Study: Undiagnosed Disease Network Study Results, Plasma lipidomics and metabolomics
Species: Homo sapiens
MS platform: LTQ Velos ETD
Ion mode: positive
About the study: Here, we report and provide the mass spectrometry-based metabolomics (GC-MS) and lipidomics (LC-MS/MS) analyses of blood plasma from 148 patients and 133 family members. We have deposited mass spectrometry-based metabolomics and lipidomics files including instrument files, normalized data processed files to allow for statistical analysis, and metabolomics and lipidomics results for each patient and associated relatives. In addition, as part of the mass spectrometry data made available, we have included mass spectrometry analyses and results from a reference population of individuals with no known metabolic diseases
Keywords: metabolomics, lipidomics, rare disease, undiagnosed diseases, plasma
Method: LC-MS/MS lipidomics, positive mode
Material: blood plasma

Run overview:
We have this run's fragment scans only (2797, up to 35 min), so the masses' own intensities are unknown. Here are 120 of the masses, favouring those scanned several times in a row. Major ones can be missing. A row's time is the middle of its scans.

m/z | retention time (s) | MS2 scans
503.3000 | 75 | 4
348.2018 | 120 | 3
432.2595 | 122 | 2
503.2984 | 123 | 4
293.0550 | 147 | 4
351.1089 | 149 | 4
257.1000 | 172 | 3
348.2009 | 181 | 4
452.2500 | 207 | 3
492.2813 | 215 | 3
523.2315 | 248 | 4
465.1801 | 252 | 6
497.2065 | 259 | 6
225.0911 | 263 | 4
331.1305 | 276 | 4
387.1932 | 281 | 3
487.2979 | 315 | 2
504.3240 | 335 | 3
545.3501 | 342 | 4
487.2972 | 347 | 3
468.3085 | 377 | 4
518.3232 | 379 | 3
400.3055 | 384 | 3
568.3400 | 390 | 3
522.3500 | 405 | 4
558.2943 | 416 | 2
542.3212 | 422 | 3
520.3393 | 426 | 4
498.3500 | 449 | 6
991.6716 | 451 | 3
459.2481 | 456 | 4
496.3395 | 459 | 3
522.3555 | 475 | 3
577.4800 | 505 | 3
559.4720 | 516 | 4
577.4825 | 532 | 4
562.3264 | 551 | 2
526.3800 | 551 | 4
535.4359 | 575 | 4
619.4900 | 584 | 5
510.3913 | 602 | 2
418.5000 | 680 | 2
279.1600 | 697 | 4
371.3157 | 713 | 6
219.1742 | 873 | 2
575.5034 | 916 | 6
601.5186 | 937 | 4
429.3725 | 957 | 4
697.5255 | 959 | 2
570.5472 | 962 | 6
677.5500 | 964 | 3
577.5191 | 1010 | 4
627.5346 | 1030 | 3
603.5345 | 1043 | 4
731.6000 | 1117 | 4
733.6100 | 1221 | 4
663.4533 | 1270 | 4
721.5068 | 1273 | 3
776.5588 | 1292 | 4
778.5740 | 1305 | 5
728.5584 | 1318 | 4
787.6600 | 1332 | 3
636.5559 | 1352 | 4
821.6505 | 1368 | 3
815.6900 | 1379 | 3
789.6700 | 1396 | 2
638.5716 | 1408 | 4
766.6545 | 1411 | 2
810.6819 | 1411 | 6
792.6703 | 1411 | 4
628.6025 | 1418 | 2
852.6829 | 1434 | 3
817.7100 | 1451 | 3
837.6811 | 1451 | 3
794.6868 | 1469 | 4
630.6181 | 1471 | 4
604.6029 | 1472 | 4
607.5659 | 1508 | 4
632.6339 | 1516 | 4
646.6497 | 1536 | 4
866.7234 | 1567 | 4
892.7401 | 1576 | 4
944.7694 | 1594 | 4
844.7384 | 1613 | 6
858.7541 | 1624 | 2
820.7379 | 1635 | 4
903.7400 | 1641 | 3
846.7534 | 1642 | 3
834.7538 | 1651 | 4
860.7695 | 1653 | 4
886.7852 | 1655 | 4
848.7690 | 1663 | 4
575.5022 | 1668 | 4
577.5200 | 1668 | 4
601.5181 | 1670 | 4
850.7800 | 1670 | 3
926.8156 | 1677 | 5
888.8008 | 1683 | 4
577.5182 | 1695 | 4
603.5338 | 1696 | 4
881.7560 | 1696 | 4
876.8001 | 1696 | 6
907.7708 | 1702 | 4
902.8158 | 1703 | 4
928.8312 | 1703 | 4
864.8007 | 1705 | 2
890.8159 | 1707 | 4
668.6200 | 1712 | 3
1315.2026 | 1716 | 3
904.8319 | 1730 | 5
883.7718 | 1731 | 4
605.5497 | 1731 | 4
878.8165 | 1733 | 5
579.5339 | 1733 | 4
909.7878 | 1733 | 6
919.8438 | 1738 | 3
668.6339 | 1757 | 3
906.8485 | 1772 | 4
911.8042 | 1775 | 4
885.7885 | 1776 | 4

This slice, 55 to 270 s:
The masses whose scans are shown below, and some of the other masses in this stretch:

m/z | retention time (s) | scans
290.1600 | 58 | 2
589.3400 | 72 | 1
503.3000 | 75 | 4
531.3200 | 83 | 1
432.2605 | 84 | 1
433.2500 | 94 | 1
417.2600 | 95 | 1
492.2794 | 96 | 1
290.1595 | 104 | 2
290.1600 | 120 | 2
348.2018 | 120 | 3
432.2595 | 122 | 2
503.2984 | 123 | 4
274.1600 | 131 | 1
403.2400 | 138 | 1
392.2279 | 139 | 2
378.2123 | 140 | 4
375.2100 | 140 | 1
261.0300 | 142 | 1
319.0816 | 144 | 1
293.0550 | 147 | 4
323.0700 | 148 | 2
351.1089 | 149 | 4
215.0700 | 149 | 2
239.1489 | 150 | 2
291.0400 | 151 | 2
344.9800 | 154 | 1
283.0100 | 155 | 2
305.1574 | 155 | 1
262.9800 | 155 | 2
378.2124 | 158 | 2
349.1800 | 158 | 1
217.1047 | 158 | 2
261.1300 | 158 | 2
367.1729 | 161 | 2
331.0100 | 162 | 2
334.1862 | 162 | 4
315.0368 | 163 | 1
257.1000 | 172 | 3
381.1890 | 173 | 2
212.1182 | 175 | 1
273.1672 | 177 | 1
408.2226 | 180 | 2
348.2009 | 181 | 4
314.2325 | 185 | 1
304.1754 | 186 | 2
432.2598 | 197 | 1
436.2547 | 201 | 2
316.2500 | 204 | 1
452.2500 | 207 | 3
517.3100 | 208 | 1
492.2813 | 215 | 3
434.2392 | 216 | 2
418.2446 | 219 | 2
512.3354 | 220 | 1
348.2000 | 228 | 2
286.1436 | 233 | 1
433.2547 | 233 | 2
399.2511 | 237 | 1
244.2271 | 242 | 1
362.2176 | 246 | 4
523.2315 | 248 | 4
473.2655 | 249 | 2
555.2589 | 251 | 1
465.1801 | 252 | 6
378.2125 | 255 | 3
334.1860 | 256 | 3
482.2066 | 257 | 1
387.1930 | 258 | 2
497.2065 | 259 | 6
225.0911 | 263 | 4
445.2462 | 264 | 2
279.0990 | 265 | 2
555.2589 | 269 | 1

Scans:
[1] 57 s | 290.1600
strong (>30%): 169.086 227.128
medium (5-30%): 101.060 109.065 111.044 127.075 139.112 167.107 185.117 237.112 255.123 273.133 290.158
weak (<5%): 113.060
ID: The ion is C13H24NO6+.
Peaks: 101.060: C5H9O2+; 109.065: C7H9O+; 111.044: C6H7O2+; 113.060: C6H9O2+; 127.075: C7H11O2+; 139.112: C9H15O+; 167.107: C10H15O2+; 169.086: C9H13O3+; 185.117: C10H17O3+; 227.128: C12H19O4+; 237.112: C13H17O4+; 255.123: C13H19O5+; 273.133: C13H21O6+; 290.158: precursor

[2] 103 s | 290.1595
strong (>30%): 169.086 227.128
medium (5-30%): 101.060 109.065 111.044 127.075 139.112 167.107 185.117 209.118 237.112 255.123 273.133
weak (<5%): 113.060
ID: The ion is C13H24NO6+.
Peaks: 101.060: C5H9O2+; 109.065: C7H9O+; 111.044: C6H7O2+; 113.060: C6H9O2+; 127.075: C7H11O2+; 139.112: C9H15O+; 167.107: C10H15O2+; 169.086: C9H13O3+; 185.117: C10H17O3+; 209.118: C12H17O3+; 227.128: C12H19O4+; 237.112: C13H17O4+; 255.123: C13H19O5+; 273.133: C13H21O6+

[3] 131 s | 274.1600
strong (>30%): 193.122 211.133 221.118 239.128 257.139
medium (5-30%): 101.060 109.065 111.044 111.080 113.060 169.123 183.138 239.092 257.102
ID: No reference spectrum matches. No formula scored well. Fragments with one fitting formula: 169.123 C10H17O2+, 113.060 C6H9O2+, 111.080 C7H11O+, 111.044 C6H7O2+, 109.065 C7H9O+, 101.060 C5H9O2+.

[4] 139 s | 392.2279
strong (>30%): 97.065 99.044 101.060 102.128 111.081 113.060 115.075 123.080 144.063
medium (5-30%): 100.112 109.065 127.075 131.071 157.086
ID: Best ion formula, uncertain: C18H34NO8+.
Peaks: 97.065: C6H9O+; 99.044: C5H7O2+; 101.060: C5H9O2+; 109.065: C7H9O+; 111.081: C7H11O+; 113.060: C6H9O2+; 115.075: C6H11O2+; 123.080: C8H11O+; 127.075: C7H11O2+; 131.071: C6H11O3+; 157.086: C8H13O3+

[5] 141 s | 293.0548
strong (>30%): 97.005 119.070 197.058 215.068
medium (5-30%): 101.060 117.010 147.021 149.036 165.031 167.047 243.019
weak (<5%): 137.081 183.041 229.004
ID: Likely inorganic or metal-containing ion. This scan alone may not settle the call.

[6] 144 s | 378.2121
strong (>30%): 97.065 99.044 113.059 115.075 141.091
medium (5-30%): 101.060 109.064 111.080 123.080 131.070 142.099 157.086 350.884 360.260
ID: Best ion formula, uncertain: C17H32NO8+. This spectrum alone may not be enough to confirm it.
Peaks: 97.065: C6H9O+; 99.044: C5H7O2+; 101.060: C5H9O2+; 109.064: C7H9O+; 111.080: C7H11O+; 113.059: C6H9O2+; 115.075: C6H11O2+; 123.080: C8H11O+; 131.070: C6H11O3+; 141.091: C8H13O2+; 157.086: C8H13O3+

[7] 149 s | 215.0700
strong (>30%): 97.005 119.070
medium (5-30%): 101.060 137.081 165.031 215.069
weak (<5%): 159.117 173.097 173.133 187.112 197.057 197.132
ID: Best ion formula, uncertain: C13H11O3+. Possibly formed in the source. Much of the strong signal is not assigned to this ion.

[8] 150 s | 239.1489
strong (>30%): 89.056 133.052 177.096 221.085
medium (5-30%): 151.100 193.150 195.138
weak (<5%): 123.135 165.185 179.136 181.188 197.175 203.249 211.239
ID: The ion is C10H23O6+. This scan alone may not settle the call. Much of the strong signal is not assigned to this ion.

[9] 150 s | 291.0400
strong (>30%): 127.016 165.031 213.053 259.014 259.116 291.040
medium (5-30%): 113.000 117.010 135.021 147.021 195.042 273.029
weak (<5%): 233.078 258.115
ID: Likely metal adduct ion.

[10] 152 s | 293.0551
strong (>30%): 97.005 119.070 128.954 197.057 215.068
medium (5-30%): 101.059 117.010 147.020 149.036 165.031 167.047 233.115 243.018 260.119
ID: Likely inorganic or metal-containing ion. This scan alone may not settle the call.

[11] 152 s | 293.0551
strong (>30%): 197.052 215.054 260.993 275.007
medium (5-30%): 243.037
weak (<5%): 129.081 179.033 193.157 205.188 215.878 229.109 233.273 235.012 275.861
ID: Likely inorganic or metal-containing ion. This scan alone may not settle the call.

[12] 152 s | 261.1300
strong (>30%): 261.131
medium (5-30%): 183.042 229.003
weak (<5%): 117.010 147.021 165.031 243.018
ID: The ion is C10H22NaO6+. This ion alone may not settle the call.

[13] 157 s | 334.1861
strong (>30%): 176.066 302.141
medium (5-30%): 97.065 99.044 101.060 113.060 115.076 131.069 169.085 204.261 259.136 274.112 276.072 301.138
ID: Best ion formula, uncertain: C15H28NO7+. This spectrum alone may not be enough to confirm it.

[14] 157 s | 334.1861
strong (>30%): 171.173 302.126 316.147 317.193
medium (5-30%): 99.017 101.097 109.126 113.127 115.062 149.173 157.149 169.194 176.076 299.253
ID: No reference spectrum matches. No formula scored well. Fragments with one fitting formula: 101.097 C6H13O+.

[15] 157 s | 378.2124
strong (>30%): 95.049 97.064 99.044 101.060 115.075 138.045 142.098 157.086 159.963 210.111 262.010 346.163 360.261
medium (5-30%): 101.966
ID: Best ion formula, uncertain: C17H32NO8+. This ion alone may not settle the call.
Peaks: 95.049: C6H7O+; 97.064: C6H9O+; 99.044: C5H7O2+; 101.060: C5H9O2+; 115.075: C6H11O2+; 157.086: C8H13O3+; 346.163: C16H26O8+•

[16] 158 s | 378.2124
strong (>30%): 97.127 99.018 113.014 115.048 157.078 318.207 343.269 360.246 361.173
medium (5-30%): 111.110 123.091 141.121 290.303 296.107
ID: Best ion formula, uncertain: C17H32NO8+. This ion alone may not settle the call. Much of the strong signal is not assigned to this ion.

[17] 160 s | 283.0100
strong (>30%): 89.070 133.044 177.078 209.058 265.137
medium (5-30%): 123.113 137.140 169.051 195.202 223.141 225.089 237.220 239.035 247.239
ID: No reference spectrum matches. No formula scored well.

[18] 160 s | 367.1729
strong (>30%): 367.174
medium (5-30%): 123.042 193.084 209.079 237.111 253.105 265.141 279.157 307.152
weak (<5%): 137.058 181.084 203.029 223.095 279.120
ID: C17H28NaO7+; most likely C17H28O7 as [M+Na]+. No structure assigned.
Peaks: 123.042: C5H8NaO2+; 137.058: C6H10NaO2+; 181.084: C8H14NaO3+; 193.084: C9H14NaO3+; 209.079: C9H14NaO4+; 223.095: C10H16NaO4+; 237.111: C11H18NaO4+; 253.105: C11H18NaO5+; 265.141: C13H22NaO4+; 279.120: C13H20NaO5+; 279.157: C14H24NaO4+; 307.152: C15H24NaO5+; 367.174: precursor

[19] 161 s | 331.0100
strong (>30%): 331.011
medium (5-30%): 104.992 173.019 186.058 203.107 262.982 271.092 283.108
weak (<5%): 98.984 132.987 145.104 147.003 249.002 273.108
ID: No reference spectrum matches. No formula scored well.

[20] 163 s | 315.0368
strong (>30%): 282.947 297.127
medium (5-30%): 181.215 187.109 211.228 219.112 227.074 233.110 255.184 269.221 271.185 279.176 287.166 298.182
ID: Likely inorganic or metal-containing ion. This scan alone may not settle the call.

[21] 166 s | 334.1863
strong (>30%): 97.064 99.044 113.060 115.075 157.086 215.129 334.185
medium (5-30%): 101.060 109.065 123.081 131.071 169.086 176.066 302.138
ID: C15H28NO7+; most likely C15H24O7 as [M+NH4]+. No structure assigned. This scan alone may not settle the call.
Peaks: 97.064: C6H9O+; 99.044: C5H7O2+; 101.060: C5H9O2+; 109.065: C7H9O+; 113.060: C6H9O2+; 115.075: C6H11O2+; 123.081: C8H11O+; 131.071: C6H11O3+; 157.086: C8H13O3+; 169.086: C9H13O3+; 215.129: C11H19O4+; 302.138: C14H22O7+•; 334.185: precursor

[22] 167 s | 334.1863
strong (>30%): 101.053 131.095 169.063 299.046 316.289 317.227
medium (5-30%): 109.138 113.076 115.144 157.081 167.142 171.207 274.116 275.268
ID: Best ion formula, uncertain: C15H28NO7+. This scan alone may not settle the call. Much of the strong signal is not assigned to this ion.

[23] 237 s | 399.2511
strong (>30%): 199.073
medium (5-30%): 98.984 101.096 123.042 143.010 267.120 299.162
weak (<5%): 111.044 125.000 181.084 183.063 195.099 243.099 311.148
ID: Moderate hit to Tri(butoxyethyl)phosphate, CCCCOCCOP(=O)(OCCOCCCC)OCCOCCCC; C18H39O7P as [M+H]+. The formula is firmer than the structure.
Peaks: 98.984: H4O4P+; 101.096: C6H13O+; 125.000: C2H6O4P+; 143.010: C2H8O5P+; 199.073: C6H16O5P+; 243.099: C8H20O6P+; 299.162: C12H28O6P+

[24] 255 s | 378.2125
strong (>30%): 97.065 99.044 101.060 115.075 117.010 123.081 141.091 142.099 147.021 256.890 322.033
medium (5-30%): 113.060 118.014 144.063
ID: Best ion formula, uncertain: C17H32NO8+. This spectrum alone may not be enough to confirm it.
Peaks: 97.065: C6H9O+; 99.044: C5H7O2+; 101.060: C5H9O2+; 113.060: C6H9O2+; 115.075: C6H11O2+; 123.081: C8H11O+; 141.091: C8H13O2+

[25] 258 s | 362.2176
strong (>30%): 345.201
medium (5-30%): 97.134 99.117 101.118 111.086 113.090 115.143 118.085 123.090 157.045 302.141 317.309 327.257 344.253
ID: The ion is C17H32NO7+. This scan alone may not settle the call. Much of the strong signal is not assigned to this ion.

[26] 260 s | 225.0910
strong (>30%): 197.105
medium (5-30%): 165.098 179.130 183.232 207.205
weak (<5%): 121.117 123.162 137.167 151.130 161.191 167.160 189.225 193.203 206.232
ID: The ion is C15H13O2+. This scan alone may not settle the call. Much of the strong signal is not assigned to this ion.

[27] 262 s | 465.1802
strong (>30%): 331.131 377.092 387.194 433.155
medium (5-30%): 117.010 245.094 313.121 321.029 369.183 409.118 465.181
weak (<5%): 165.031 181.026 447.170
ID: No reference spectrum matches. Ranked ion formulas (unconfirmed): C20H35O8P2+, score 0.64. The first would be C20H34O8P2 as [M+H]+. Under C20H35O8P2+: assigned product ions: 447.170 C20H33O7P2+, 433.155 C19H31O7P2+, 409.118 C16H27O8P2+, 377.092 C15H23O7P2+, 369.183 C19H30O5P+, 321.029 C11H15O7P2+, 313.121 C15H22O5P+, 245.094 C11H18O4P+, 181.026 C5H10O5P+, 165.031 C5H10O4P+. Neutral losses: CH4O to 433.155, C4H8 to 409.118.

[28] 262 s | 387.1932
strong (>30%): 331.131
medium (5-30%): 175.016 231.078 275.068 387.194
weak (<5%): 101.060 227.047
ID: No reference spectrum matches. Ranked ion formulas (unconfirmed): C19H32O6P+, score 0.55; C24H28NaO3+, score 0.08. The first would be C19H31O6P as [M+H]+. Under C19H32O6P+: fragment formulas: 331.131 C15H24O6P+, 275.068 C11H16O6P+, 231.078 C10H16O4P+, 175.016 C6H8O4P+. Neutral losses: C4H8 to 331.131.

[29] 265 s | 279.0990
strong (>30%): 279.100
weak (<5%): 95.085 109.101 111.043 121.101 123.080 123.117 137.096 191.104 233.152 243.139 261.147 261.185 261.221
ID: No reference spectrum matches. No formula scored well. Fragments with one fitting formula: 137.096 C9H13O+, 123.117 C9H15+, 123.080 C8H11O+, 121.101 C9H13+, 109.101 C8H13+, 95.085 C7H11+.

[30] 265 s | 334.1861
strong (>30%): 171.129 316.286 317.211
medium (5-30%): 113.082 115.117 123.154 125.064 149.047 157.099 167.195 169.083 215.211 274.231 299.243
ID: The ion is C15H28NO7+. This scan alone may not settle the call. Much of the strong signal is not assigned to this ion.

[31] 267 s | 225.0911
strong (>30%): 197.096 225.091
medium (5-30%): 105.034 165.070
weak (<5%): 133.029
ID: [M+H-H2O]+ of C15H14O3; best candidate, uncertain: methyl 2-hydroxy-2,2-diphenylacetate, COC(=O)C(O)(c1ccccc1)c1ccccc1.
Chance of each structure for C15H14O3 [M+H-H2O]+: methyl 2-hydroxy-2,2-diphenylacetate, COC(=O)C(O)(c1ccccc1)c1ccccc1 (0.69); something else (0.31)
Peaks: 105.034: C7H5O+; 165.070: C13H9+; 197.096: C14H13O+; 225.091: precursor

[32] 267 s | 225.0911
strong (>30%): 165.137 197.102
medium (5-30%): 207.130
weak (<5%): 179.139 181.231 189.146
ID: The ion is C15H13O2+. This scan alone may not settle the call. Much of the strong signal is not assigned to this ion.

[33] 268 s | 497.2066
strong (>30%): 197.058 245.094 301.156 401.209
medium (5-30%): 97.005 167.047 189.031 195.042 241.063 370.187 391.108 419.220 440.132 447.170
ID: Best ion formula, uncertain: C21H39O9P2+.
Peaks: 97.005: CH6O3P+; 167.047: C5H12O4P+; 189.031: C7H10O4P+; 195.042: C6H12O5P+; 197.058: C6H14O5P+; 241.063: C11H14O4P+; 245.094: C11H18O4P+; 301.156: C15H26O4P+; 401.209: C20H34O6P+; 447.170: C20H33O7P2+

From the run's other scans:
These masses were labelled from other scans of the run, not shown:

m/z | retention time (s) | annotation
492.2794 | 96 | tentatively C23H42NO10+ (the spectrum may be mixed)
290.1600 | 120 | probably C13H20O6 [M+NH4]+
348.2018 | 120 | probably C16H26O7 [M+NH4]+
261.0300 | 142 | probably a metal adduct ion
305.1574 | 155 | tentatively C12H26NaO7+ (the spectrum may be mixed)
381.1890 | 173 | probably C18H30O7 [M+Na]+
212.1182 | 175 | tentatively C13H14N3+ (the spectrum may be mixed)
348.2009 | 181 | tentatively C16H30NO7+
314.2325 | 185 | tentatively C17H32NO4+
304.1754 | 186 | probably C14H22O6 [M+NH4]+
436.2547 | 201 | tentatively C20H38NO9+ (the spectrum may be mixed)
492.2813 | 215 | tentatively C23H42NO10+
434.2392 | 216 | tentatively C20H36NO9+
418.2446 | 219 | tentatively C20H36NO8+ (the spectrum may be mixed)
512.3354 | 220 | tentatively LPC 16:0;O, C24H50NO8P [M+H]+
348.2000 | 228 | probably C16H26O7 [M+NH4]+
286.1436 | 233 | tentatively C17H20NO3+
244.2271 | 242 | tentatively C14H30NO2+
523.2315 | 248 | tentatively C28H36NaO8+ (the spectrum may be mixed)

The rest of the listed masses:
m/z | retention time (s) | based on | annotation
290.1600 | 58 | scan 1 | C13H24NO6+
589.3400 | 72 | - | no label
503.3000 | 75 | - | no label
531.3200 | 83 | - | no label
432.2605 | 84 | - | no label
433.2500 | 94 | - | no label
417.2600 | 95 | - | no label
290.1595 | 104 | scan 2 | C13H24NO6+
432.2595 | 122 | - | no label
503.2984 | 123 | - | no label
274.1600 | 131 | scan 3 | no label
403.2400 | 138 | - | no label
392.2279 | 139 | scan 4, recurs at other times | tentatively C18H34NO8+ (perhaps background, or a peak's tail)
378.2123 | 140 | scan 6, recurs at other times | tentatively C17H32NO8+ (perhaps background, or a peak's tail)
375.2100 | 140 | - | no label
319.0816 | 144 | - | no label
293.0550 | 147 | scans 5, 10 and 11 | probably an inorganic or metal-containing ion
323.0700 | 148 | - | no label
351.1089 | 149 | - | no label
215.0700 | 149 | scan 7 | tentatively C13H11O3+ (the spectrum may be mixed)
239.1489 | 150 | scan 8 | probably C10H23O6+ (the spectrum may be mixed)
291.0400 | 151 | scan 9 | probably a metal adduct ion
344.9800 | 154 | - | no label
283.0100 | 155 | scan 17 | no label
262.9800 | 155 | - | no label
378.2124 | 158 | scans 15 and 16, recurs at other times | tentatively C17H32NO8+ (perhaps background, or a peak's tail)
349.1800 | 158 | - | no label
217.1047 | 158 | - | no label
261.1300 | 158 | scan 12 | probably C10H22NaO6+
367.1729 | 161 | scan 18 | probably C17H28O7 [M+Na]+
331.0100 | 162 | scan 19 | no label
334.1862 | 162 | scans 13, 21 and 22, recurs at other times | probably C15H24O7 [M+NH4]+ (perhaps background, or a peak's tail)
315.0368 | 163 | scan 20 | probably an inorganic or metal-containing ion
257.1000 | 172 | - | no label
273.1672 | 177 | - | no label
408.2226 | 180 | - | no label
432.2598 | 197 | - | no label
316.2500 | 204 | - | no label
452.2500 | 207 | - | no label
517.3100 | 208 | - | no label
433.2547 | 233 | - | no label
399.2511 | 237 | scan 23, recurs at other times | tentatively Tri(butoxyethyl)phosphate or an isomer, C18H39O7P [M+H]+, usually a lab contaminant (perhaps background, or a peak's tail)
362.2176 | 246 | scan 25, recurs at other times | probably C17H32NO7+ (the spectrum may be mixed) (perhaps background, or a peak's tail)
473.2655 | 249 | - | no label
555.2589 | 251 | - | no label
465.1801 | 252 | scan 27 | no label
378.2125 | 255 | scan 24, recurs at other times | tentatively C17H32NO8+ (perhaps background, or a peak's tail)
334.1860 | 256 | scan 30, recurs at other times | probably C15H28NO7+ (the spectrum may be mixed) (perhaps background, or a peak's tail)
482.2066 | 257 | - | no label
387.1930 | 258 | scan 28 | no label
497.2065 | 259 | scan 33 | tentatively C21H39O9P2+
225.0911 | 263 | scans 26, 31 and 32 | tentatively methyl 2-hydroxy-2,2-diphenylacetate, C15H14O3 [M+H-H2O]+
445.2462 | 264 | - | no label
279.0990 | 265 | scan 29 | no label
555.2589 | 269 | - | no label